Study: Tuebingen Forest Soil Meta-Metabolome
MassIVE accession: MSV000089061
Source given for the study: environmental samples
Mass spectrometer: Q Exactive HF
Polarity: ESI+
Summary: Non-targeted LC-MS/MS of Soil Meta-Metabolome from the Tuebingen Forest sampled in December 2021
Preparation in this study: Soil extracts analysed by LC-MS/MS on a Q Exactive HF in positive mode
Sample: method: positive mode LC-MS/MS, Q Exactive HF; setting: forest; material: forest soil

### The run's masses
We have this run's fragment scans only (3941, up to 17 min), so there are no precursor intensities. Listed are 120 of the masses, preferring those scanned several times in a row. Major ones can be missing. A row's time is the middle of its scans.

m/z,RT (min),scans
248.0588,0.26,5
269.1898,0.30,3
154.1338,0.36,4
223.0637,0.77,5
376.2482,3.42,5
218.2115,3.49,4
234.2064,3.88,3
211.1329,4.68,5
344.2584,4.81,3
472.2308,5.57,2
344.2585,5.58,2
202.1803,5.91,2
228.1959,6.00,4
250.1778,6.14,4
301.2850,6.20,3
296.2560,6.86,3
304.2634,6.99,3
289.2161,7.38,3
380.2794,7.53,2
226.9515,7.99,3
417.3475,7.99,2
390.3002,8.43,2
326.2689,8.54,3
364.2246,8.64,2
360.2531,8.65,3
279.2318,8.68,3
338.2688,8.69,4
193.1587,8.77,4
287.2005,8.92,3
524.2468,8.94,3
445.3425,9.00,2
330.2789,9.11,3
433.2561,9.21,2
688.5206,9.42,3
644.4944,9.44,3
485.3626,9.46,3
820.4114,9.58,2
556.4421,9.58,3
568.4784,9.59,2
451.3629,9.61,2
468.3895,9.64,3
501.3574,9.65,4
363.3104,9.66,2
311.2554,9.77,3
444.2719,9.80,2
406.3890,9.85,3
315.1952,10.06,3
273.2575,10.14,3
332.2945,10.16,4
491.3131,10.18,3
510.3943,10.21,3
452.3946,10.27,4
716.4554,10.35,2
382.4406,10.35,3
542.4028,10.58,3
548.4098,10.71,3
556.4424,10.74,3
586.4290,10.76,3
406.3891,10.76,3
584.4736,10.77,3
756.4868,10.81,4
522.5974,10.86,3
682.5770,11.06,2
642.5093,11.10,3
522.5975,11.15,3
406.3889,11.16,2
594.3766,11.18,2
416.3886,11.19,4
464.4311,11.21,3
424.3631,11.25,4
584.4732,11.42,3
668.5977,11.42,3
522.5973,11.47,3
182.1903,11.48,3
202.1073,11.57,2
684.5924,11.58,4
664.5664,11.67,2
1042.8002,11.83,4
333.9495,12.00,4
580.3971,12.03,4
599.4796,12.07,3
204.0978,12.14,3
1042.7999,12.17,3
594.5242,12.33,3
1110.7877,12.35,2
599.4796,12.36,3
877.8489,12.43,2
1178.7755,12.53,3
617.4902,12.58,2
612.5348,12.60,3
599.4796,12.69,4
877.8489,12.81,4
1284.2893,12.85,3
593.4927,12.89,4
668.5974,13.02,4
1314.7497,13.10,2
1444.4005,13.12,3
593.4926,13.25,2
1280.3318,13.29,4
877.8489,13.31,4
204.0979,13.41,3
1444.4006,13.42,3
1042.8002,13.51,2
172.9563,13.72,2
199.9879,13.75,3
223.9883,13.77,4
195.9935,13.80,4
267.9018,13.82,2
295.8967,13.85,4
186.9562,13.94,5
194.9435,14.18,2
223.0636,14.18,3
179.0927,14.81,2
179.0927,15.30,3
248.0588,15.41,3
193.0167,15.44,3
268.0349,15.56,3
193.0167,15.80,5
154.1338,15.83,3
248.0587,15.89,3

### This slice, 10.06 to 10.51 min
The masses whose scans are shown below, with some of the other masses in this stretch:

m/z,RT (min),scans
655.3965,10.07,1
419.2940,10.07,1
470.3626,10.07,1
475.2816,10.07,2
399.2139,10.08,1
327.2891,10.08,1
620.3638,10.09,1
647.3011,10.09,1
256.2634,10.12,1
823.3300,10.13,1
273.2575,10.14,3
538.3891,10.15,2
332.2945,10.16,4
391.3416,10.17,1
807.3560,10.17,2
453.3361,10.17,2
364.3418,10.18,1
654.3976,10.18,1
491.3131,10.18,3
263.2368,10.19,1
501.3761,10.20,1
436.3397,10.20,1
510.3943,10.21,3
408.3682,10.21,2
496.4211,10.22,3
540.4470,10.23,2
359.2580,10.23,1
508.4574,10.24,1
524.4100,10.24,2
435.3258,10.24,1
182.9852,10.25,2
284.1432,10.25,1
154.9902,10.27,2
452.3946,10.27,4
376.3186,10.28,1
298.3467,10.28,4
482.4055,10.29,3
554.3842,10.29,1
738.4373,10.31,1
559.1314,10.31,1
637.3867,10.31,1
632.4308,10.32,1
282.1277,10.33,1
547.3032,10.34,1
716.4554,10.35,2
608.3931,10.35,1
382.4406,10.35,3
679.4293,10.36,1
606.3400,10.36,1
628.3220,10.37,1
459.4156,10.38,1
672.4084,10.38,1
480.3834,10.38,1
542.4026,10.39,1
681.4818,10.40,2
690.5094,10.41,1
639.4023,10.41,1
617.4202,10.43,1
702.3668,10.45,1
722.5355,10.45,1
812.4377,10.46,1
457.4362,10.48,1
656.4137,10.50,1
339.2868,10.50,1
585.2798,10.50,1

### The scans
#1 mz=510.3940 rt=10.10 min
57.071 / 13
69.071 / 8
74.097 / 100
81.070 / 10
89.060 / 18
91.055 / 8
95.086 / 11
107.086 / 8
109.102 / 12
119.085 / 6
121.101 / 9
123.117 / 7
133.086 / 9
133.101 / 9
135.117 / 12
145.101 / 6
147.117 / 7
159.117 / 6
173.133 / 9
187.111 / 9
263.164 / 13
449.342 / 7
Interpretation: Tentative composition C33H52NO3+. (p = 0.79).
Assigned peaks: 57.071 C4H9+; 69.071 C5H9+; 81.070 C6H9+; 91.055 C7H7+; 95.086 C7H11+; 107.086 C8H11+; 109.102 C8H13+; 119.085 C9H11+; 121.101 C9H13+; 123.117 C9H15+; 133.101 C10H13+; 135.117 C10H15+; 145.101 C11H13+; 147.117 C11H15+; 159.117 C12H15+; 173.133 C13H17+; 187.111 C13H15O+; 263.164 C16H23O3+; 449.342 C31H45O2+ (loss of C2H7NO)

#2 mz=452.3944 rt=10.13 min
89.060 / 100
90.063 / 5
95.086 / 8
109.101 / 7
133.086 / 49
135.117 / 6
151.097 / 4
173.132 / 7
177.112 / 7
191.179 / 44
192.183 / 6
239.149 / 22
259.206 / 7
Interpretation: C24H54NO6+; most likely C24H50O6 as [M+NH4]+. No structure assigned. (p = 0.89). Class: Organooxygen compounds.
Ranked candidates for C24H50O6 [M+NH4]+: CCCCCCCCCCCCCCOCCOCCOCCOCCOCCO 54%; none of these 46%
Assigned peaks: 95.086 C7H11+; 109.101 C8H13+; 135.117 C10H15+; 151.097 C6H15O4+; 173.132 C13H17+; 191.179 C14H23+; 239.149 C10H23O6+

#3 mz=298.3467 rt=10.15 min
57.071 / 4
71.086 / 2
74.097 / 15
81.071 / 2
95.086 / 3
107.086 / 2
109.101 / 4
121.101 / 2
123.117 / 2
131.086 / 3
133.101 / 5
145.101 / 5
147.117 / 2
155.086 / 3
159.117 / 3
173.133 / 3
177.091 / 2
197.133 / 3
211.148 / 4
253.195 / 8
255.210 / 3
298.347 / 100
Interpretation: The ion is C20H44N+.

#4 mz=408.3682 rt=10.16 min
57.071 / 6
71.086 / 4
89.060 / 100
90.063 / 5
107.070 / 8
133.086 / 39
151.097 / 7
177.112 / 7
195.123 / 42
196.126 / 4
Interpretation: Tentatively 2-[2-[2-(2-tetradecoxyethoxy)ethoxy]ethoxy]ethanol, CCCCCCCCCCCCCCOCCOCCOCCOCCO or a related isomer (C22H46O5, [M+NH4]+). (p = 0.64). Class: Organooxygen compounds.
Assigned peaks: 57.071 C4H9+; 71.086 C5H11+; 107.070 C4H11O3+; 151.097 C6H15O4+; 195.123 C8H19O5+

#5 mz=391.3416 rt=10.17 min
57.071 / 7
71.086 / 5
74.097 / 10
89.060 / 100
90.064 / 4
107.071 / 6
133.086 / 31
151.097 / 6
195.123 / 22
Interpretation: Elutes with scan 4, and together they fit one molecule, C22H46O5, as [M+NH4]+ there and [M+H]+ here. Likely 2-[2-[2-(2-tetradecoxyethoxy)ethoxy]ethoxy]ethanol, CCCCCCCCCCCCCCOCCOCCOCCOCCO or a close isomer (C22H46O5, [M+H]+). (p = 0.70). Class: Organooxygen compounds.
Assigned peaks: 57.071 C4H9+; 71.086 C5H11+; 107.071 C4H11O3+; 151.097 C6H15O4+; 195.123 C8H19O5+

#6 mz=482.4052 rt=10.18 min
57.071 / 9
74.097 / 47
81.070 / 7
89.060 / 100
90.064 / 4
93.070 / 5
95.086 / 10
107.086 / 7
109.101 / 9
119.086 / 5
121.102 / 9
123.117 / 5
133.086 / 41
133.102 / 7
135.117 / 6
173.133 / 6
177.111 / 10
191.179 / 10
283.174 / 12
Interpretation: The ion is C25H56NO7+. (p = 0.95). Class: Organooxygen compounds.
Assigned peaks: 57.071 C4H9+; 81.070 C6H9+; 93.070 C7H9+; 95.086 C7H11+; 107.086 C8H11+; 109.101 C8H13+; 119.086 C9H11+; 121.102 C9H13+; 123.117 C9H15+; 133.102 C10H13+; 135.117 C10H15+; 173.133 C13H17+; 191.179 C14H23+

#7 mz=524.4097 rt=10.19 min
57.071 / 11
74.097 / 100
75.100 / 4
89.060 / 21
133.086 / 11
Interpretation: Tentative composition C34H54NO3+. (p = 0.86).
Assigned peaks: 57.071 C4H9+

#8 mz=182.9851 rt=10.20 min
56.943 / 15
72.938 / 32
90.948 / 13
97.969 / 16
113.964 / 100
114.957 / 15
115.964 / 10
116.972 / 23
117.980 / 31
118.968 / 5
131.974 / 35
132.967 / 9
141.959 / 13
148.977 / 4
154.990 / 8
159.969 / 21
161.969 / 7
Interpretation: Likely inorganic or metal-containing ion. (p = 0.80)

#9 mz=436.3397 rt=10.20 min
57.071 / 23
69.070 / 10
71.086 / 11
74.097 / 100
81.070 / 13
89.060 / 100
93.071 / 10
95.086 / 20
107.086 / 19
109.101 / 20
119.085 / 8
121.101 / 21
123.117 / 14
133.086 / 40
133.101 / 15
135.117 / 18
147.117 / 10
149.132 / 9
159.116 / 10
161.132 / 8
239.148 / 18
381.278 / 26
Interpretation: The ion is C24H47NNaO4+. This ion alone may not settle the call. (p = 0.92).
Assigned peaks: 57.071 C4H9+; 69.070 C5H9+; 71.086 C5H11+; 74.097 C4H12N+; 81.070 C6H9+; 93.071 C7H9+; 95.086 C7H11+; 107.086 C8H11+; 109.101 C8H13+; 119.085 C9H11+; 121.101 C9H13+; 123.117 C9H15+; 133.101 C10H13+; 135.117 C10H15+; 147.117 C11H15+; 149.132 C11H17+; 159.116 C12H15+; 161.132 C12H17+

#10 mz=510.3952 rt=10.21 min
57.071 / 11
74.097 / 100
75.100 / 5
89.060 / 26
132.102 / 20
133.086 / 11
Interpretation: Tentative composition C33H52NO3+. (p = 0.79).
Assigned peaks: 57.071 C4H9+

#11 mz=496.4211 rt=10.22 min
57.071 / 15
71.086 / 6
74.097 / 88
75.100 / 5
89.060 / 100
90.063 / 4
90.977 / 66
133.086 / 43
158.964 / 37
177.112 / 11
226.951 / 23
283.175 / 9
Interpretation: The ion is C26H58NO7+. (p = 0.96).
Assigned peaks: 57.071 C4H9+; 71.086 C5H11+; 283.175 C12H27O7+

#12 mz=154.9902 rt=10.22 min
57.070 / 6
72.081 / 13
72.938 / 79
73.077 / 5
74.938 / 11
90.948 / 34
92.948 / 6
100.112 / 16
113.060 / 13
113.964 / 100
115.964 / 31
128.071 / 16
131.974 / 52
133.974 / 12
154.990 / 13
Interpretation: Likely inorganic or metal-containing ion. (p = 0.80)

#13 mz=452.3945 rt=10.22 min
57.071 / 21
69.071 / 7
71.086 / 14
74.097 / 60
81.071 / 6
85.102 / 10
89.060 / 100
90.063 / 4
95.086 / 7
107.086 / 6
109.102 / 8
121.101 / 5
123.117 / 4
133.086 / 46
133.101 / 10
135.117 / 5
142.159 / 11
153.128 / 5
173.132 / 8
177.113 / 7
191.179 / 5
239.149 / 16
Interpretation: The ion is C24H54NO6+. (p = 1.00). Class: Organooxygen compounds.
Assigned peaks: 57.071 C4H9+; 69.071 C5H9+; 71.086 C5H11+; 81.071 C6H9+; 85.102 C6H13+; 95.086 C7H11+; 107.086 C8H11+; 109.102 C8H13+; 121.101 C9H13+; 123.117 C9H15+; 133.101 C10H13+; 135.117 C10H15+; 153.128 C10H17O+; 173.132 C13H17+; 191.179 C14H23+; 239.149 C10H23O6+

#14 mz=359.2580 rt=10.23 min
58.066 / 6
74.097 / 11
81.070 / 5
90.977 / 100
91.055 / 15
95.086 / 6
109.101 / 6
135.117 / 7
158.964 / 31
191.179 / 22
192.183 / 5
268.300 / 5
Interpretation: Tentative composition C23H35O3+. Some main peaks are unassigned, so the spectrum may be mixed.

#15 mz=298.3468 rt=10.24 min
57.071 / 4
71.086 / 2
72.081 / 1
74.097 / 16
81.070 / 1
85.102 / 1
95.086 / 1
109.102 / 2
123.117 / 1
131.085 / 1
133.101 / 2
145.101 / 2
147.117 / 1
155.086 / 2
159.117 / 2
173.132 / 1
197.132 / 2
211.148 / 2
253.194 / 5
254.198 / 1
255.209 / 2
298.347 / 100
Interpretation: The ion is C20H44N+. (p = 0.96). Class: Organonitrogen compounds.
Assigned peaks: 57.071 C4H9+; 71.086 C5H11+; 72.081 C4H10N+; 74.097 C4H12N+; 85.102 C6H13+; 298.347 precursor

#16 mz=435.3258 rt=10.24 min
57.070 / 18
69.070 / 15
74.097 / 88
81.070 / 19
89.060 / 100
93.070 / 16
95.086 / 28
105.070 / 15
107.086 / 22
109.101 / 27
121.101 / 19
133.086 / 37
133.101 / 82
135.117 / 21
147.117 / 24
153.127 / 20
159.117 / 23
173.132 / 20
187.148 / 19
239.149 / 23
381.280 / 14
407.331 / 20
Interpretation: The ion is C30H43O2+. This scan alone may not settle the call. (p = 0.95).
Assigned peaks: 57.070 C4H9+; 69.070 C5H9+; 81.070 C6H9+; 93.070 C7H9+; 95.086 C7H11+; 105.070 C8H9+; 107.086 C8H11+; 109.101 C8H13+; 121.101 C9H13+; 133.101 C10H13+; 135.117 C10H15+; 147.117 C11H15+; 153.127 C10H17O+; 159.117 C12H15+; 173.132 C13H17+; 187.148 C14H19+; 381.280 C26H37O2+ (loss of C4H6); 407.331 C29H43O+ (loss of CO)

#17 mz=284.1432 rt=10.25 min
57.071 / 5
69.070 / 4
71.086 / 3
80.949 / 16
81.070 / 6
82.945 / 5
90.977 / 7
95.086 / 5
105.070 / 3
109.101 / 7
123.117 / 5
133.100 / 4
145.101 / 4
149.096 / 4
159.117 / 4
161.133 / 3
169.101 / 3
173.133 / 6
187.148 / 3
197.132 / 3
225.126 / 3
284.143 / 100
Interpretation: Low-mass fragments fit 173.133 C13H17+, 161.133 C12H17+, 159.117 C12H15+, 123.117 C9H15+, 109.101 C8H13+, 105.070 C8H9+, 95.086 C7H11+, 81.070 C6H9+. No formula scored well. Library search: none.

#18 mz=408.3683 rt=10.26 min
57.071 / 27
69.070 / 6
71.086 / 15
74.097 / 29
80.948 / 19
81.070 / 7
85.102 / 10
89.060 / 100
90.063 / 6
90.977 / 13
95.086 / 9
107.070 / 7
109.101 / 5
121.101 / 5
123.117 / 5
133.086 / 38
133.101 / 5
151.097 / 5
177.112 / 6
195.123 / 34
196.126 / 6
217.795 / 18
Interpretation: Elutes with scan 5, and together they fit one molecule, C22H46O5, as [M+H]+ there and [M+NH4]+ here. The ion is then C22H50NO5+.
Assigned peaks: 57.071 C4H9+; 69.070 C5H9+; 71.086 C5H11+; 81.070 C6H9+; 85.102 C6H13+; 95.086 C7H11+; 107.070 C4H11O3+; 109.101 C8H13+; 121.101 C9H13+; 123.117 C9H15+; 133.101 C10H13+; 151.097 C6H15O4+; 195.123 C8H19O5+

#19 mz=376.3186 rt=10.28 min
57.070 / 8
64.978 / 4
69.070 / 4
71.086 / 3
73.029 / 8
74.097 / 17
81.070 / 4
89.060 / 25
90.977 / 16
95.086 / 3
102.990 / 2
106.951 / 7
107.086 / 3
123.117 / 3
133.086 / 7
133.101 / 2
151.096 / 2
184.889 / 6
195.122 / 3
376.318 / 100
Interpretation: Tentative composition C22H43NNaO2+. This ion alone may not settle the call. (p = 0.69).
Assigned peaks: 57.070 C4H9+; 69.070 C5H9+; 71.086 C5H11+; 73.029 C3H5O2+; 74.097 C4H12N+; 81.070 C6H9+; 95.086 C7H11+; 107.086 C8H11+; 123.117 C9H15+; 133.101 C10H13+; 376.318 precursor

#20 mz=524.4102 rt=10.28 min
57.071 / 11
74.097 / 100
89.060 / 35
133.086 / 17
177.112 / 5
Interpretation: Tentative composition C34H54NO3+. (p = 0.86).
Assigned peaks: 57.071 C4H9+

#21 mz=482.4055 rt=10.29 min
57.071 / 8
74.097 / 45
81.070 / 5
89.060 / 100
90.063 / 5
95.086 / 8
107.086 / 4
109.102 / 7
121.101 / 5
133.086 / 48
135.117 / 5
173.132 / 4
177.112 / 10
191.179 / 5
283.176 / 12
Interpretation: The ion is C25H56NO7+. (p = 0.95). Class: Organooxygen compounds.
Assigned peaks: 57.071 C4H9+; 81.070 C6H9+; 95.086 C7H11+; 107.086 C8H11+; 109.102 C8H13+; 121.101 C9H13+; 135.117 C10H15+; 173.132 C13H17+; 283.176 C12H27O7+

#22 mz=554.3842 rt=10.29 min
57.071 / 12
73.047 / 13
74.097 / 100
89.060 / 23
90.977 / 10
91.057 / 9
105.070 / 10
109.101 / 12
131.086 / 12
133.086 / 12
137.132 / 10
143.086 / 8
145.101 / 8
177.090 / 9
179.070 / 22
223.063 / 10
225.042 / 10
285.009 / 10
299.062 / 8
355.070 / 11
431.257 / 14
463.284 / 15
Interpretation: Low-mass fragments fit 145.101 C11H13+, 143.086 C11H11+, 137.132 C10H17+, 133.086 C6H13O3+, 131.086 C10H11+, 109.101 C8H13+, 105.070 C8H9+, 89.060 C4H9O2+, 74.097 C4H12N+. No formula scored well. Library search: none.

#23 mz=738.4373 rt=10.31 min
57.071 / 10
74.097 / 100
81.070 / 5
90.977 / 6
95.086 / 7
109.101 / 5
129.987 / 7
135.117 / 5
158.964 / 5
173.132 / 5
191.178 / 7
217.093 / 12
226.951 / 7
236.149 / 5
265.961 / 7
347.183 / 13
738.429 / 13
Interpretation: Low-mass fragments fit 109.101 C8H13+, 95.086 C7H11+, 81.070 C6H9+, 74.097 C4H12N+. No formula scored well. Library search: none.

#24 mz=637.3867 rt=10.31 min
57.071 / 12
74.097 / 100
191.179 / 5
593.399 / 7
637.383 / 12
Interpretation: Tentative composition C40H54NaO5+. This ion alone may not settle the call. Some main peaks are unassigned, so the spectrum may be mixed.

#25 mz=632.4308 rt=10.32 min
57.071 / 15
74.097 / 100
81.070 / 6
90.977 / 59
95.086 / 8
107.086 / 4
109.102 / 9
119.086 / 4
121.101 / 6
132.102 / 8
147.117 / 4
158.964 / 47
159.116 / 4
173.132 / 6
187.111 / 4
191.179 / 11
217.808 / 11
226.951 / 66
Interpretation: Tentative composition C40H58NO5+. This ion alone may not settle the call. Some main peaks are unassigned, so the spectrum may be mixed.

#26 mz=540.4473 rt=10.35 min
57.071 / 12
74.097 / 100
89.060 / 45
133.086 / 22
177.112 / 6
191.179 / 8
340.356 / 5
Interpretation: The ion is C28H62NO8+. (p = 0.94). Class: Organooxygen compounds.
Assigned peaks: 57.071 C4H9+; 191.179 C14H23+

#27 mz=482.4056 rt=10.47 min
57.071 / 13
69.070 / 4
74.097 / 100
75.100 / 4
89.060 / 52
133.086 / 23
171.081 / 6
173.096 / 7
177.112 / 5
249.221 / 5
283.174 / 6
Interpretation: The ion is C25H56NO7+. (p = 0.95). Class: Organooxygen compounds.
Assigned peaks: 57.071 C4H9+; 69.070 C5H9+; 173.096 C12H13O+; 249.221 C17H29O+

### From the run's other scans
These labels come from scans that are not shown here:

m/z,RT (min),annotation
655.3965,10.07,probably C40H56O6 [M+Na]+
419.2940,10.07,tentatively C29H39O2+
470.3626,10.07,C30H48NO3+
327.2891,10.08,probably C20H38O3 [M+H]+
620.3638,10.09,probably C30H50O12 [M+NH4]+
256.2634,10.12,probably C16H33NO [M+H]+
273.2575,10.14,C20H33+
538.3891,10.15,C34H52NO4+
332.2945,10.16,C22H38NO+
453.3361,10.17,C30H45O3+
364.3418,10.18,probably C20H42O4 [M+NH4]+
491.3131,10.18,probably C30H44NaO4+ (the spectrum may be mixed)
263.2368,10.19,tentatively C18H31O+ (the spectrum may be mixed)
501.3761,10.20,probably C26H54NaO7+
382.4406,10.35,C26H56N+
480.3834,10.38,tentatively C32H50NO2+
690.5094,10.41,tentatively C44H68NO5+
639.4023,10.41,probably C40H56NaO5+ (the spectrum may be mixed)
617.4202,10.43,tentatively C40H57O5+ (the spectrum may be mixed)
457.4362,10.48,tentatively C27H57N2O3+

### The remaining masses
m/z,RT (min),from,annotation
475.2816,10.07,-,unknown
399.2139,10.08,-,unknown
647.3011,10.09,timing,probably [M+2Na-H]+ of the molecule that gives 620.3638 (C30H50O12)
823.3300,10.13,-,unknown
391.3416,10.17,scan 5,"likely 2-[2-[2-(2-tetradecoxyethoxy)ethoxy]ethoxy]ethanol or an isomer, C22H46O5 [M+H]+, usually a lab contaminant"
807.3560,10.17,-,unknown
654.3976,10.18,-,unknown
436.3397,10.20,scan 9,probably C24H47NNaO4+
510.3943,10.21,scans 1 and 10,tentatively C33H52NO3+
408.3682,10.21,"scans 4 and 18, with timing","probably [M+NH4]+ of the molecule that gives 391.3416 (C22H46O5), usually a lab contaminant"
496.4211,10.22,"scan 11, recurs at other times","C26H58NO7+ (perhaps background, or a peak's tail)"
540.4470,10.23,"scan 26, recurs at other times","C28H62NO8+ (perhaps background, or a peak's tail)"
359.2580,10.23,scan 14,tentatively C23H35O3+ (the spectrum may be mixed)
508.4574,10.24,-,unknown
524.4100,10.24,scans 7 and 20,tentatively C34H54NO3+
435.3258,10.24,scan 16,probably C30H43O2+
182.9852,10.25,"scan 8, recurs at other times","probably an inorganic or metal-containing ion (perhaps background, or a peak's tail)"
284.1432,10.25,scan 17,unknown
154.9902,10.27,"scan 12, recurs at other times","probably an inorganic or metal-containing ion (perhaps background, or a peak's tail)"
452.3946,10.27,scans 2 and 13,probably C24H50O6 [M+NH4]+
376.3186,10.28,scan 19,tentatively C22H43NNaO2+
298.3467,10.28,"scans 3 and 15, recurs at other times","probably C20H44N+ (perhaps background, or a peak's tail)"
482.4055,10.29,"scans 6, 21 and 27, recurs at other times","C25H56NO7+ (perhaps background, or a peak's tail)"
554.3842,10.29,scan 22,unknown
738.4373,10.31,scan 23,unknown
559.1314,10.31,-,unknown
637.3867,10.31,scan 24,tentatively C40H54NaO5+ (the spectrum may be mixed)
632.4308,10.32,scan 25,tentatively C40H58NO5+ (the spectrum may be mixed)
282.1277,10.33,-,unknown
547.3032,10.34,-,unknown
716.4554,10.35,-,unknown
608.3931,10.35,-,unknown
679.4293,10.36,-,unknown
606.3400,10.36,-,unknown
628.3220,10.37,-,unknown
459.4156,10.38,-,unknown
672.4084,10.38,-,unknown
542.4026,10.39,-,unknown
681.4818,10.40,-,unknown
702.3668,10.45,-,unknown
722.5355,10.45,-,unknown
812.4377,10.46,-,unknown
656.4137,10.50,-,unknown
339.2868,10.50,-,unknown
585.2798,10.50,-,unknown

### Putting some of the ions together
- At 10.09 min, 2 masses probably come from one molecule, C30H50O12: 620.3638 [M+NH4]+ and 647.3011 [M+2Na-H]+.
- At 10.17 min, 2 masses probably come from one molecule, likely 2-[2-[2-(2-tetradecoxyethoxy)ethoxy]ethoxy]ethanol or an isomer (C22H46O5), usually a lab contaminant: 391.3416 [M+H]+ and 408.3682 [M+NH4]+.